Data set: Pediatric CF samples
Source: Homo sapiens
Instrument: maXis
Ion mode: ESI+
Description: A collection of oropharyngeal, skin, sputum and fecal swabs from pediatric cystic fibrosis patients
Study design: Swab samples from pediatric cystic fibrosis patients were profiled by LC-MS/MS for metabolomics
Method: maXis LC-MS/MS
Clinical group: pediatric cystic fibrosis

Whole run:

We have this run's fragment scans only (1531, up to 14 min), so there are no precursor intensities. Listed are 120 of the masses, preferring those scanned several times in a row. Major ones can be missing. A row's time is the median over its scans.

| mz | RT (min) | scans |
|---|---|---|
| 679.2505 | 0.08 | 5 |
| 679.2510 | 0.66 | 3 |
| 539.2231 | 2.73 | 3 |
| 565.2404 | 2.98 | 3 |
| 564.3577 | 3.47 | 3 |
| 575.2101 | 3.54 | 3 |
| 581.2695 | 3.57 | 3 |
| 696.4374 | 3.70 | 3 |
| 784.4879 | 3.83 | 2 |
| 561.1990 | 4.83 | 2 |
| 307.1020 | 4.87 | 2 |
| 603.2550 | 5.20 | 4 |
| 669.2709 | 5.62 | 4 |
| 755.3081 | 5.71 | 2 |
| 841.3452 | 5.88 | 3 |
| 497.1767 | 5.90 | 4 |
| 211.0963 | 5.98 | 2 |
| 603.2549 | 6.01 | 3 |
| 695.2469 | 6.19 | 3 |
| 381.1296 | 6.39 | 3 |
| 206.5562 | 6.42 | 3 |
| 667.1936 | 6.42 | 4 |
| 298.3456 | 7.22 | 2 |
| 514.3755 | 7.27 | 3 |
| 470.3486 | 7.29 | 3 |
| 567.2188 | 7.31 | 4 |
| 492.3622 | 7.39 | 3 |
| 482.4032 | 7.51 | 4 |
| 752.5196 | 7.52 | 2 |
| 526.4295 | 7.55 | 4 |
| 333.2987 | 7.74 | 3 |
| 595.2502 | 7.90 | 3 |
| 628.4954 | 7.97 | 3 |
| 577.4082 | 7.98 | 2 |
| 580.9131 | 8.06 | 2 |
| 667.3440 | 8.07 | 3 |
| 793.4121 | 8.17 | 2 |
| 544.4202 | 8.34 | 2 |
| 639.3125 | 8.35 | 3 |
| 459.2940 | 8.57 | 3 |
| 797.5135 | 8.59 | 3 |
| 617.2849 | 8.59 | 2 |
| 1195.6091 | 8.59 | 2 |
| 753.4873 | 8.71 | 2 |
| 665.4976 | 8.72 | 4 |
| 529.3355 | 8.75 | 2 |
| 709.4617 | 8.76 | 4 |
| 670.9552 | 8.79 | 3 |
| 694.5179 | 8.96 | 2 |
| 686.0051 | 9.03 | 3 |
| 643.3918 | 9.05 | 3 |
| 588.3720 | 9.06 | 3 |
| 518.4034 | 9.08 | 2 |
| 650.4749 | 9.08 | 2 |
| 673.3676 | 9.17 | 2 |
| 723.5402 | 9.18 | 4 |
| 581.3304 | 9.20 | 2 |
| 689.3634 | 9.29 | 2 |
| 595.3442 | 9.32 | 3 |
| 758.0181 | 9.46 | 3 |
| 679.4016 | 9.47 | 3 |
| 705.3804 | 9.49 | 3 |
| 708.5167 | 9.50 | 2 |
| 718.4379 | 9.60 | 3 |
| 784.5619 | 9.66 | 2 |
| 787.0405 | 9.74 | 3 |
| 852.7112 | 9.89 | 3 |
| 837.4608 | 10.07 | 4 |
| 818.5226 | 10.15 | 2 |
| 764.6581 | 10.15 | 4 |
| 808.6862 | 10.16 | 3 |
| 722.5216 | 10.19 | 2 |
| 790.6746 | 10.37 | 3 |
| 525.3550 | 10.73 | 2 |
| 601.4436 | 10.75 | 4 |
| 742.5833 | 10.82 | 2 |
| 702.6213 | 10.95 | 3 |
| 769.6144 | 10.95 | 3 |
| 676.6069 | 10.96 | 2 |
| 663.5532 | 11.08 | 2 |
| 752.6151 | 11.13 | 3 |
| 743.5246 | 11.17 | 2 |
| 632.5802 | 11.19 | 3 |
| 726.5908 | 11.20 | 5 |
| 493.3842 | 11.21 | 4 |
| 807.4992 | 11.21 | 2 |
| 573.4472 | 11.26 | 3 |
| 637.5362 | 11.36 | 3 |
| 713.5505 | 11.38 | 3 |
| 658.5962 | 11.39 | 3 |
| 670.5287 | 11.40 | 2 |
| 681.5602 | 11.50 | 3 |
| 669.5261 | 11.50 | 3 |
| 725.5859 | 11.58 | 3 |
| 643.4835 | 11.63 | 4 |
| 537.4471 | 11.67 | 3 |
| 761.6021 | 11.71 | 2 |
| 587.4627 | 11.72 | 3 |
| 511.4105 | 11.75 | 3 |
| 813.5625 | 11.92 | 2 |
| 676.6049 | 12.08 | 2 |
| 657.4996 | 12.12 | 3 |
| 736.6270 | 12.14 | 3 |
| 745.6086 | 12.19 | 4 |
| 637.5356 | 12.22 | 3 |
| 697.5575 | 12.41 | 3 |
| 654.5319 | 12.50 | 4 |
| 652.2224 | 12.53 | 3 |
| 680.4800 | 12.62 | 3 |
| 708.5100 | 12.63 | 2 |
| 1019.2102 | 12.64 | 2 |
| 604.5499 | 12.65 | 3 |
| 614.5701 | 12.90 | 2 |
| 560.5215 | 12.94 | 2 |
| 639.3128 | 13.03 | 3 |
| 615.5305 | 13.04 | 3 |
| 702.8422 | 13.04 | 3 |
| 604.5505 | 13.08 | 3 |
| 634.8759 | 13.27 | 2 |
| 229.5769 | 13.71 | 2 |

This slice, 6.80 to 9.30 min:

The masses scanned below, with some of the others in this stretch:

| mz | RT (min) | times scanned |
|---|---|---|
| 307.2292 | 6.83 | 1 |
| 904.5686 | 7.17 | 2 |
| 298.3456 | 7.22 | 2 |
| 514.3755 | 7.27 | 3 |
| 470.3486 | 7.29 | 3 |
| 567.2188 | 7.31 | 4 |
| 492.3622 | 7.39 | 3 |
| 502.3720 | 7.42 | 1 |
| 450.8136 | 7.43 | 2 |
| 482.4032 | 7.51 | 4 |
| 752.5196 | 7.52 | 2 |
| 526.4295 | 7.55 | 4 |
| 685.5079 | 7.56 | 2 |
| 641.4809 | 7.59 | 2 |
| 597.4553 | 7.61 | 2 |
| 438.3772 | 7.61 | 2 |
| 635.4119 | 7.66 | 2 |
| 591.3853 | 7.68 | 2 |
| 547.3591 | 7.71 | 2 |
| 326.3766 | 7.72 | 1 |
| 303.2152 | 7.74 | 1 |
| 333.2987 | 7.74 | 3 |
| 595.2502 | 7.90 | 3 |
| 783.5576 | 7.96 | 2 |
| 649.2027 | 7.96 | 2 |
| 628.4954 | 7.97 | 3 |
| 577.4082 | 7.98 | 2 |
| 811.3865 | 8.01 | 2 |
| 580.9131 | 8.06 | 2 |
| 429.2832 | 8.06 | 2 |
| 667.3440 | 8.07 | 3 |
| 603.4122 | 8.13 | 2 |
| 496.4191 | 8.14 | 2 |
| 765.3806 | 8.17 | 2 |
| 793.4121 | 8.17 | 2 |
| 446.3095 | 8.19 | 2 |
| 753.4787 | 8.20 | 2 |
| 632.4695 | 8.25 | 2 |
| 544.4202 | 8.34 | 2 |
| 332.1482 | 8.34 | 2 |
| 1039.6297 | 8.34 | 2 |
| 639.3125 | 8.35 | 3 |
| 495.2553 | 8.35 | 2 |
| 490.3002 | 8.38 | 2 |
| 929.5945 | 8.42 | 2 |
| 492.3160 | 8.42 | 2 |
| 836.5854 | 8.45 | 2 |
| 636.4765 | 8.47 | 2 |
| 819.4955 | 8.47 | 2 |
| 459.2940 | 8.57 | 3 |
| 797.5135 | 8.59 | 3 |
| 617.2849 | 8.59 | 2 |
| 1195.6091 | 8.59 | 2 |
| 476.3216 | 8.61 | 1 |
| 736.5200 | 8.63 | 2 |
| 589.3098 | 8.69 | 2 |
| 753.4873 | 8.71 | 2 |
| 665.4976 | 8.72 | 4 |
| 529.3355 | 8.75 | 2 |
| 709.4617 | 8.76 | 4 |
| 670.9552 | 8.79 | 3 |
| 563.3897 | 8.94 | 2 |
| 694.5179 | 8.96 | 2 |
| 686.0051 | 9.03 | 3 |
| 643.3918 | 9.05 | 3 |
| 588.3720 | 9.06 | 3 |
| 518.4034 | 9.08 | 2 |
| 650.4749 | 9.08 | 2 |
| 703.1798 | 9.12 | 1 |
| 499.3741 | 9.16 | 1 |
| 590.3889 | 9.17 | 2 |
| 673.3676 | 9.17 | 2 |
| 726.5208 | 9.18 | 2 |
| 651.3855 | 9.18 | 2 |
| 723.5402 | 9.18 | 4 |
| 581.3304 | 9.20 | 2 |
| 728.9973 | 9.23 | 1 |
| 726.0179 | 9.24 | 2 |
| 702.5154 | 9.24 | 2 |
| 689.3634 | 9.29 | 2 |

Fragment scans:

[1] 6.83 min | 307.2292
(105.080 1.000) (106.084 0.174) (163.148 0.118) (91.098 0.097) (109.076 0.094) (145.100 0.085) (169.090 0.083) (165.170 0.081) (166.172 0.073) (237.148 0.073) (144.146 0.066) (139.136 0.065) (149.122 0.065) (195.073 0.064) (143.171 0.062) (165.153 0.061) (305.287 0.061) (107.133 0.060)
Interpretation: No annotation.

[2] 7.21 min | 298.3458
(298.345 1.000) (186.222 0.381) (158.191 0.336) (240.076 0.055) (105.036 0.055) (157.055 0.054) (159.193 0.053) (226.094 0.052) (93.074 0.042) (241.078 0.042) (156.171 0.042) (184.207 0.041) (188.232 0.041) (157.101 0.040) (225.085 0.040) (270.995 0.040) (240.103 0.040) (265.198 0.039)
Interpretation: Assigned ions: 186.222 C12H28N+, 158.191 C10H24N+. The ion is C20H44N+. Likely class: Organonitrogen compounds.

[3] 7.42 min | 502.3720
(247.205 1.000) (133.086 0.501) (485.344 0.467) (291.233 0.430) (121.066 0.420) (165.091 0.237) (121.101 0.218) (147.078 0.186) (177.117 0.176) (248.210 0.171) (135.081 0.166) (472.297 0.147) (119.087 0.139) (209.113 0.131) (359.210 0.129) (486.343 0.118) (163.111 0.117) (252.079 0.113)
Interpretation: Fragment formulas: 485.344 C27H49O7+, 247.205 C17H27O+, 165.091 C10H13O2+. The ion is C27H52NO7+.
Chance of each structure for C27H48O7 [M+NH4]+:
CCCCCCCCCc1ccc(OCCOCCOCCOCCOCCOCCO)cc1: 0.38
CCCCCCCCCc1ccccc1OCCOCCOCCOCCOCCOCCO: 0.21
not listed: 0.41

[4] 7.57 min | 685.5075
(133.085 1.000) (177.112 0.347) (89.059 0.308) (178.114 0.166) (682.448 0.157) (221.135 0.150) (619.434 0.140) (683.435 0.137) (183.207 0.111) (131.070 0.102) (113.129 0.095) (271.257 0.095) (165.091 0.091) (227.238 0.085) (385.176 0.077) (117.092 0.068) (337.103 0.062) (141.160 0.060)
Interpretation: Tentative composition C35H73O12+. Likely class: Organooxygen compounds.
Chance of each structure for C35H72O12 [M+H]+:
CCCCCCCCCCCCCOCCOCCOCCOCCOCCOCCOCCOCCOCCOCCOCCO: 0.13
CC(C)CCCCCCCCCCOCCOCCOCCOCCOCCOCCOCCOCCOCCOCCOCCO: 0.05
not listed: 0.82

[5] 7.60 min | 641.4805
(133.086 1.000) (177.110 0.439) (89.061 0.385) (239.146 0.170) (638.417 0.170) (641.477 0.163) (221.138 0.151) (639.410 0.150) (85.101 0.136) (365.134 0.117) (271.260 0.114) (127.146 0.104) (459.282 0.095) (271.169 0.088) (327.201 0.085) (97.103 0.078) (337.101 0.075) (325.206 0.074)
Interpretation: Fragment formulas: 327.201 C14H31O8+, 271.169 C18H23O2+, 221.138 C10H21O5+, 133.086 C6H13O3+, 85.101 C6H13+. Tentative composition C33H69O11+. Some main peaks are unassigned, so the spectrum may be mixed.

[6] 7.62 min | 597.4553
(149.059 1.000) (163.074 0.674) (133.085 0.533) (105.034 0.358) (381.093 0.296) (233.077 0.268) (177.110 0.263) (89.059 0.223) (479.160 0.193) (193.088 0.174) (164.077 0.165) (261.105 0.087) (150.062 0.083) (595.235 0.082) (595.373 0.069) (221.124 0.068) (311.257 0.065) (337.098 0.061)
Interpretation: Tentative composition C31H65O10+. This scan alone may not settle the call.
Chance of each structure for C31H64O10 [M+H]+:
CCCCCCCCCCCCCOCCOCCOCCOCCOCCOCCOCCOCCOCCO: 0.09
CC(C)CCCCCCCCCCOCCOCCOCCOCCOCCOCCOCCOCCOCCO: 0.03
not listed: 0.88

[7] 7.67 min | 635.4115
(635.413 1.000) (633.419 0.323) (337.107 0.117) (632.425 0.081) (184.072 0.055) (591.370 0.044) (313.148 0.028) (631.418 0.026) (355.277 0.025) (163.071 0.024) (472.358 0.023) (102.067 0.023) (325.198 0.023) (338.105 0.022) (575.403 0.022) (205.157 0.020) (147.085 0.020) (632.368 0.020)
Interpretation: No annotation.

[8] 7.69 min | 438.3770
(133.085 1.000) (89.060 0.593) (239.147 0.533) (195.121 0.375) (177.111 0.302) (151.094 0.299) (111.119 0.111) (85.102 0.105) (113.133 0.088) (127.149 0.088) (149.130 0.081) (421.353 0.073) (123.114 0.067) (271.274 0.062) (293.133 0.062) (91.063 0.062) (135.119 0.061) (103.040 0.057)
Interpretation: Assigned ions: 421.353 C23H49O6+, 239.147 C10H23O6+, 195.121 C8H19O5+, 85.102 C6H13+. Ion C23H52NO6+, likely [M+NH4]+ of C23H48O6; structure open. Likely class: Organooxygen compounds.
Chance of each structure for C23H48O6 [M+NH4]+:
2-[2-[2-[2-(2-tridecoxyethoxy)ethoxy]ethoxy]ethoxy]ethanol, CCCCCCCCCCCCCOCCOCCOCCOCCOCCO: 0.38
CCCCCCCCCC(CCC)OCCOCCOCCOCCOCCO: 0.03
not listed: 0.59

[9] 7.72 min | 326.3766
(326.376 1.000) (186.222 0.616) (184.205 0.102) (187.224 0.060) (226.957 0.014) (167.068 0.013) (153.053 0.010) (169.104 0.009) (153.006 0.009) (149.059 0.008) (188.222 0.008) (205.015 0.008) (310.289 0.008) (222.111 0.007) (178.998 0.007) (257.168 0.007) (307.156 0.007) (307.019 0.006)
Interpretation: [M]+ of C22H48N; a weak lead is Didecyl-dimethylammonium, CCCCCCCCCC[N+](C)(C)CCCCCCCCCC or something close to it. Likely class: Organonitrogen compounds. This scan alone may not settle the call.

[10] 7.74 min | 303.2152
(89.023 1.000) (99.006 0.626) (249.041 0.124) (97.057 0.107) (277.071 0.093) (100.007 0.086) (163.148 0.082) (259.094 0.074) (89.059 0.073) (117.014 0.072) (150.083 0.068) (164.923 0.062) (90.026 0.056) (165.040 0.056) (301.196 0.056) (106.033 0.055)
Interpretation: Tentative composition C16H31O5+. This ion alone may not settle the call.

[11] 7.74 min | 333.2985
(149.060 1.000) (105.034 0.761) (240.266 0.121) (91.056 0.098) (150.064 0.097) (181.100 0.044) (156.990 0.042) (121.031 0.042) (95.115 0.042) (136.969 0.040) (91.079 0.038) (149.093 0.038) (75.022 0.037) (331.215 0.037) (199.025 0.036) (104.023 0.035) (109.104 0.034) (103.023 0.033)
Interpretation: Tentative composition C19H41O4+. This scan alone may not settle the call.

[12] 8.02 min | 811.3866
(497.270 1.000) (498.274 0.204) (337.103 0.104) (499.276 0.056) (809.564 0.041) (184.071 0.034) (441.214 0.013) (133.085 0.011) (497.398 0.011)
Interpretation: Assigned ions: 497.270 C24H42NaO9+, 337.103 C18H18NaO5+. Ion C42H60NaO14+, likely [M+Na]+ of C42H60O14; structure open.

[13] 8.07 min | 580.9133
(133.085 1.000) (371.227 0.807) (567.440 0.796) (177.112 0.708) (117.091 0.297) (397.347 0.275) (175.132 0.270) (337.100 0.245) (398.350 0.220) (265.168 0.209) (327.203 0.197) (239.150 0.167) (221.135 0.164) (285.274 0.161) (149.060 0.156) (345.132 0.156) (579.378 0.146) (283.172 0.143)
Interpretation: Small ions: 117.091 C6H13O2+.

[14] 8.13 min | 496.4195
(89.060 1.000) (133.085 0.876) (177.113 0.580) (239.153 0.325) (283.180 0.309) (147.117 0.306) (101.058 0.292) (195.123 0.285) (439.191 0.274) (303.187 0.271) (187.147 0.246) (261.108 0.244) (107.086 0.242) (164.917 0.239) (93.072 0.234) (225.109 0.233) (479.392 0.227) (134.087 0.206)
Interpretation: Fragments: 479.392 C26H55O7+, 195.123 C8H19O5+, 187.147 C14H19+, 147.117 C11H15+, 107.086 C8H11+. Tentative composition C26H58NO7+.

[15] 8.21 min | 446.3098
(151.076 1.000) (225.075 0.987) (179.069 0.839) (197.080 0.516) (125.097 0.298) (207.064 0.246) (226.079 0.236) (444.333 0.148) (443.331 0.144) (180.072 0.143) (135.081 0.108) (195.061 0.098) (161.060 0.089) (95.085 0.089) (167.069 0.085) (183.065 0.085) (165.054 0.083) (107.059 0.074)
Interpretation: Peaks explained: 225.075 C11H13O5+, 207.064 C11H11O4+, 197.080 C10H13O4+, 179.069 C10H11O3+. Ion C23H44NO7+, likely [M+NH4]+ of C23H40O7; structure open.

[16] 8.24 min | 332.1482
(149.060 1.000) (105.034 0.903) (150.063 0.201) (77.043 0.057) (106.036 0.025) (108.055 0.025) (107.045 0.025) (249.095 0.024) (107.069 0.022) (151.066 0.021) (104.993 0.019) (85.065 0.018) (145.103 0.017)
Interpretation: The ion is C18H22NO5+. This ion alone may not settle the call.

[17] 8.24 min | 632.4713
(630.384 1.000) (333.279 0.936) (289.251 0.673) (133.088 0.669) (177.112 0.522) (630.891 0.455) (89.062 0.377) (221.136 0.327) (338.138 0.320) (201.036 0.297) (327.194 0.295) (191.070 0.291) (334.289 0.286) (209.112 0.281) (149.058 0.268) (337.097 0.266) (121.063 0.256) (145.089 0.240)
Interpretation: Fragments: 333.279 C22H37O2+, 327.194 C21H27O3+, 289.251 C20H33O+, 191.070 C11H11O3+. Tentative composition C34H66NO9+.

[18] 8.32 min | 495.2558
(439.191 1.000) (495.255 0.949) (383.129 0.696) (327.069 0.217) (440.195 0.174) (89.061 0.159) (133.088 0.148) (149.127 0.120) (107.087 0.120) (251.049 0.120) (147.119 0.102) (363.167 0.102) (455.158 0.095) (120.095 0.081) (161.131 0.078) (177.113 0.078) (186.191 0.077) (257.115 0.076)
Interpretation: Tentative composition C24H40NaO9+. This ion alone may not settle the call.

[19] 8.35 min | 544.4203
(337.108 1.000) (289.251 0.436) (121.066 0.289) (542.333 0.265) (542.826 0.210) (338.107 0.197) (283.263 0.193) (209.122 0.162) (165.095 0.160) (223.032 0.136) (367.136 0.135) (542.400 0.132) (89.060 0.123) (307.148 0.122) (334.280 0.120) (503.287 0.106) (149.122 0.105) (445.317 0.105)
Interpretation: Tentative composition C30H58NO7+. This scan alone may not settle the call. Some main peaks are unassigned, so the spectrum may be mixed.

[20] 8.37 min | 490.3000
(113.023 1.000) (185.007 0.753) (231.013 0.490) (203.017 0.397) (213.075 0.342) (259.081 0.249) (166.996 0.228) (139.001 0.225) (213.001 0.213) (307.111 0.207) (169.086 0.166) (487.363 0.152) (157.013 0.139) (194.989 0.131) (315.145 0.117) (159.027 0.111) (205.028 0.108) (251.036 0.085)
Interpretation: Peaks explained: 231.013 C8H7O8+, 185.007 C7H5O6+, 113.023 C5H5O3+. Ion C24H44NO9+, likely [M+NH4]+ of C24H40O9; structure open. Likely class: Carboxylic acids and derivatives.
Chance of each structure for C24H40O9 [M+NH4]+:
tetrakis(2-methylpropyl) oxolane-2,3,4,5-tetracarboxylate, CC(C)COC(=O)C1OC(C(=O)OCC(C)C)C(C(=O)OCC(C)C)C1C(=O)OCC(C)C: 0.08
tetrabutyl oxolane-2,3,4,5-tetracarboxylate, CCCCOC(=O)C1OC(C(=O)OCCCC)C(C(=O)OCCCC)C1C(=O)OCCCC: 0.08
not listed: 0.84

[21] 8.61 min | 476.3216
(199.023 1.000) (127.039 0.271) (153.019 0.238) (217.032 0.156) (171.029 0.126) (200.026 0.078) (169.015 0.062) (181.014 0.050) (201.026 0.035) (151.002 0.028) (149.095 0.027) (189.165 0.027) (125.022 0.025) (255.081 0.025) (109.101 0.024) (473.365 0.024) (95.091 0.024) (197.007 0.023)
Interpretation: Assigned ions: 199.023 C8H7O6+, 153.019 C7H5O4+, 127.039 C6H7O3+. Ion C24H46NO8+, likely [M+NH4]+ of C24H42O8; structure open. Likely class: Carboxylic acids and derivatives.
Chance of each structure for C24H42O8 [M+NH4]+:
tetrabutyl butane-1,2,3,4-tetracarboxylate, CCCCOC(=O)CC(C(=O)OCCCC)C(CC(=O)OCCCC)C(=O)OCCCC: 0.08
tetratert-butyl butane-1,2,3,4-tetracarboxylate, CC(C)(C)OC(=O)CC(C(=O)OC(C)(C)C)C(CC(=O)OC(C)(C)C)C(=O)OC(C)(C)C: 0.06
not listed: 0.86

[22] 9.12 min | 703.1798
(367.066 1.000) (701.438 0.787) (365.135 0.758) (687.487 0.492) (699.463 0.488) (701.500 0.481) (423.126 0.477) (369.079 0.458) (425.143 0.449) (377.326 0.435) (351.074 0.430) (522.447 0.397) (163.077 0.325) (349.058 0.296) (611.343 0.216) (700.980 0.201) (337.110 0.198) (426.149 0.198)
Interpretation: Not annotated.

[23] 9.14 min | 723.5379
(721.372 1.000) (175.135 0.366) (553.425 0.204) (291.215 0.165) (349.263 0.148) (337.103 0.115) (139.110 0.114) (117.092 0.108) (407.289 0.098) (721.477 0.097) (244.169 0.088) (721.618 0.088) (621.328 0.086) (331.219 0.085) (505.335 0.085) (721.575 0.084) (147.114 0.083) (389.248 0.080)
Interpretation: Tentative composition C42H75O9+. This ion alone may not settle the call.

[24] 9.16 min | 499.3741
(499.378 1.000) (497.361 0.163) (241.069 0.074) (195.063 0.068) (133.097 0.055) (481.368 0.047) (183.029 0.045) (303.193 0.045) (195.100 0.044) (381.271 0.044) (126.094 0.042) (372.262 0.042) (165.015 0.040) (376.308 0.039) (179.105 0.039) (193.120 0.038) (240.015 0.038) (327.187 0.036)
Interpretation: Small ions: 133.097 C5H13N2O2+.

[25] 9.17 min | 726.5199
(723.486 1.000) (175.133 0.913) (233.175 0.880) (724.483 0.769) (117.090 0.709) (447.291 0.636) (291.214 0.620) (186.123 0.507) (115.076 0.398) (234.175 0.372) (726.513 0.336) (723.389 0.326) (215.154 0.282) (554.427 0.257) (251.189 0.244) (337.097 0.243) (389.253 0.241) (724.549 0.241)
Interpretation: Small ions: 115.076 C6H11O2+.

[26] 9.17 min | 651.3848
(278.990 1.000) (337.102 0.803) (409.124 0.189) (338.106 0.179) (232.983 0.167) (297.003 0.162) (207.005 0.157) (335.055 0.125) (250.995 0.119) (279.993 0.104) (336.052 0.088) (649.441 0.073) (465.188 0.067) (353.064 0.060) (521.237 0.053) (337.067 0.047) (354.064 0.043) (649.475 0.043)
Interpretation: Ranked ion formulas (unconfirmed): C32H60O11P+ 0.22.

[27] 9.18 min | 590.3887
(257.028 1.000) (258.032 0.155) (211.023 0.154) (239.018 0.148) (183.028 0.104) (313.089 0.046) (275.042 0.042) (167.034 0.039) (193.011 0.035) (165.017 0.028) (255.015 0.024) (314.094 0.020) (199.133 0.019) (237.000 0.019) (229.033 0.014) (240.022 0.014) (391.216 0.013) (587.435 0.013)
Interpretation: Fragment formulas: 257.028 C10H9O8+, 239.018 C10H7O7+, 211.023 C9H7O6+, 183.028 C8H7O5+. Tentative composition C30H56NO10+.

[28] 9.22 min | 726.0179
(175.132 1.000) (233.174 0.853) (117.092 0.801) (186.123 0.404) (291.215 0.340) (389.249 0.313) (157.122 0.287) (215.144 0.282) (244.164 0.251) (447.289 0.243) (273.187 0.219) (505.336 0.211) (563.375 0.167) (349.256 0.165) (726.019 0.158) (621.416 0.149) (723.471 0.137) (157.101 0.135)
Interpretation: Small ions: 157.122 C9H17O2+, 157.101 C12H13+.

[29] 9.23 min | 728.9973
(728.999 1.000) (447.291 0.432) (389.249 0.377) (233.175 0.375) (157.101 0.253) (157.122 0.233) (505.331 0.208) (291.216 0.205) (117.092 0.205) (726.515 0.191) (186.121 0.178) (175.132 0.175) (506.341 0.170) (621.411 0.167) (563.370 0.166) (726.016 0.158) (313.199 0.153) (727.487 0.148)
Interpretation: Small ions: 157.122 C9H17O2+, 157.101 C12H13+.

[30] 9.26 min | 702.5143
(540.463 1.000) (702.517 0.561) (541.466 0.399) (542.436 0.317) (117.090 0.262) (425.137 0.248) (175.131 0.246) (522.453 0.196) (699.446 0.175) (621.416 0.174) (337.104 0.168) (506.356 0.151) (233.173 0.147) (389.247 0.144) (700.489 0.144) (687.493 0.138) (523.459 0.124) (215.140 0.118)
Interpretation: Mass differences fit C6H10O5 to 540.463, C6H12O6 to 522.453.

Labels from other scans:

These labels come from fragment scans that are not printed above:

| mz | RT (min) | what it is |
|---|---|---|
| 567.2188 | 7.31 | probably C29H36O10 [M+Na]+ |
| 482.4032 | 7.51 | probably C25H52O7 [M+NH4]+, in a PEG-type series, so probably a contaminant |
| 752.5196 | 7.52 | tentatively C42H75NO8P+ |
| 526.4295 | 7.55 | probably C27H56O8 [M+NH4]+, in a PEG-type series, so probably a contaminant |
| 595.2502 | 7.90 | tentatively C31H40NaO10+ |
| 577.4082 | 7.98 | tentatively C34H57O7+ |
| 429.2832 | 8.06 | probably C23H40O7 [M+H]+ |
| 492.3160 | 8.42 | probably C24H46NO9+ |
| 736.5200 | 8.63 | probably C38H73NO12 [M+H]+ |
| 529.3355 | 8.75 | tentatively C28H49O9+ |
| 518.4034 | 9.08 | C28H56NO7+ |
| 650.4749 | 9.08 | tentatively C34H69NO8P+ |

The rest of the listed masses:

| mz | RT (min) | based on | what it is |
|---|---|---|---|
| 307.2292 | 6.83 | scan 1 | unknown |
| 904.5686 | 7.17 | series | likely an ethoxylated polymer, in a series 44.026 Da apart in neutral mass |
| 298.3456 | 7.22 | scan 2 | C20H44N+ |
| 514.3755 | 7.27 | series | likely an ethoxylated polymer, in a series 44.026 Da apart in neutral mass |
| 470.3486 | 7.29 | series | likely an ethoxylated polymer, in a series 44.026 Da apart in neutral mass |
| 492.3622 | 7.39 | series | likely an ethoxylated polymer, in a series 44.026 Da apart in neutral mass |
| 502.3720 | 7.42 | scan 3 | C27H52NO7+ |
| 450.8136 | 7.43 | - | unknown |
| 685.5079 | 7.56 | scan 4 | tentatively C35H73O12+ |
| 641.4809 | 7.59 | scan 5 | tentatively C33H69O11+ (the spectrum may be mixed) |
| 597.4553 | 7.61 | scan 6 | tentatively C31H65O10+ |
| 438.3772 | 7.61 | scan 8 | probably C23H48O6 [M+NH4]+, in a PEG-type series, so probably a contaminant |
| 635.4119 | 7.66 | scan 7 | unknown |
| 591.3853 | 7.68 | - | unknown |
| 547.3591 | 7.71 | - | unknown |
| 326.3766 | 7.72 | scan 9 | tentatively Didecyl-dimethylammonium or an isomer, C22H48N [M]+, usually a lab contaminant |
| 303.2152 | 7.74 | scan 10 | tentatively C16H31O5+ |
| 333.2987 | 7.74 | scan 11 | tentatively C19H41O4+ |
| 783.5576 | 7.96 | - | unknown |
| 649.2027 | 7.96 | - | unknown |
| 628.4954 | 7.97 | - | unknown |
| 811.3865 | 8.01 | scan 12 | probably C42H60O14 [M+Na]+ |
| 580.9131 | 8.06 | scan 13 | unknown |
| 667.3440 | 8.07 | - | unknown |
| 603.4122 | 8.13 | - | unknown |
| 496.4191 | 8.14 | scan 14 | tentatively C26H58NO7+ |
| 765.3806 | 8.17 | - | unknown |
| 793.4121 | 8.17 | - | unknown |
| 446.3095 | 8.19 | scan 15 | probably C23H40O7 [M+NH4]+ |
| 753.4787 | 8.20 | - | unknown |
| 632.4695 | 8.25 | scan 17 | tentatively C34H66NO9+ |
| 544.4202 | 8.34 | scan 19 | tentatively C30H58NO7+ (the spectrum may be mixed) |
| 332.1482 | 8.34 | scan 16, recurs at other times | probably C18H22NO5+ (perhaps background, or a peak's tail) |
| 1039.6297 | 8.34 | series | likely an ethoxylated polymer, in a series 44.026 Da apart in neutral mass |
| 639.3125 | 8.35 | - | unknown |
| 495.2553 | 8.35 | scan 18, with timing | probably [M+Na]+ of the molecule that gives 490.3002 (C24H40O9) |
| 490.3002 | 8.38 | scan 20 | probably C24H40O9 [M+NH4]+ |
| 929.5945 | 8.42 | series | likely an ethoxylated polymer, in a series 44.026 Da apart in neutral mass |
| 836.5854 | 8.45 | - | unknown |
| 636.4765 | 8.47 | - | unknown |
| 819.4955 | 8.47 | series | likely an ethoxylated polymer, in a series 44.026 Da apart in neutral mass |
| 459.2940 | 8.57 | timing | probably [M+H]+ of the molecule that gives 476.3216 (C24H42O8) |
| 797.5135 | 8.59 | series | likely an ethoxylated polymer, in a series 44.026 Da apart in neutral mass |
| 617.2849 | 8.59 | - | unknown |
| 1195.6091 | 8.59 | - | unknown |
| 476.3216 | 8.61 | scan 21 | probably C24H42O8 [M+NH4]+ |
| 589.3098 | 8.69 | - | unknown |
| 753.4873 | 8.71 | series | likely an ethoxylated polymer, in a series 44.026 Da apart in neutral mass |
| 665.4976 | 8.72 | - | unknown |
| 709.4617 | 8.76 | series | likely an ethoxylated polymer, in a series 44.026 Da apart in neutral mass |
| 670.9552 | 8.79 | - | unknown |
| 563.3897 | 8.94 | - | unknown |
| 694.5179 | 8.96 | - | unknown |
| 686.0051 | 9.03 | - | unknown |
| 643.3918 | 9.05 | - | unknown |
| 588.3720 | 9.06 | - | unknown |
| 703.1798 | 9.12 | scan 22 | unknown |
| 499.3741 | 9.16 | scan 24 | unknown |
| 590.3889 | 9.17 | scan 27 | tentatively C30H56NO10+ |
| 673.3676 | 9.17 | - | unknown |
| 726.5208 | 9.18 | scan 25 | unknown |
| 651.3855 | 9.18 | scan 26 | unknown |
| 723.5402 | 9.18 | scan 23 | tentatively C42H75O9+ |
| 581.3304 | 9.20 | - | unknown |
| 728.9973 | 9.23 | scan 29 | unknown |
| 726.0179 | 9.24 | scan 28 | unknown |
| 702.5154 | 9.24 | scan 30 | unknown |
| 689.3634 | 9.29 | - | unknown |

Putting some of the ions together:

- At 8.38 min, 2 masses probably come from one molecule, C24H40O9: 490.3002 [M+NH4]+ and 495.2553 [M+Na]+.
- At 8.61 min, 2 masses probably come from one molecule, C24H42O8: 476.3216 [M+NH4]+ and 459.2940 [M+H]+.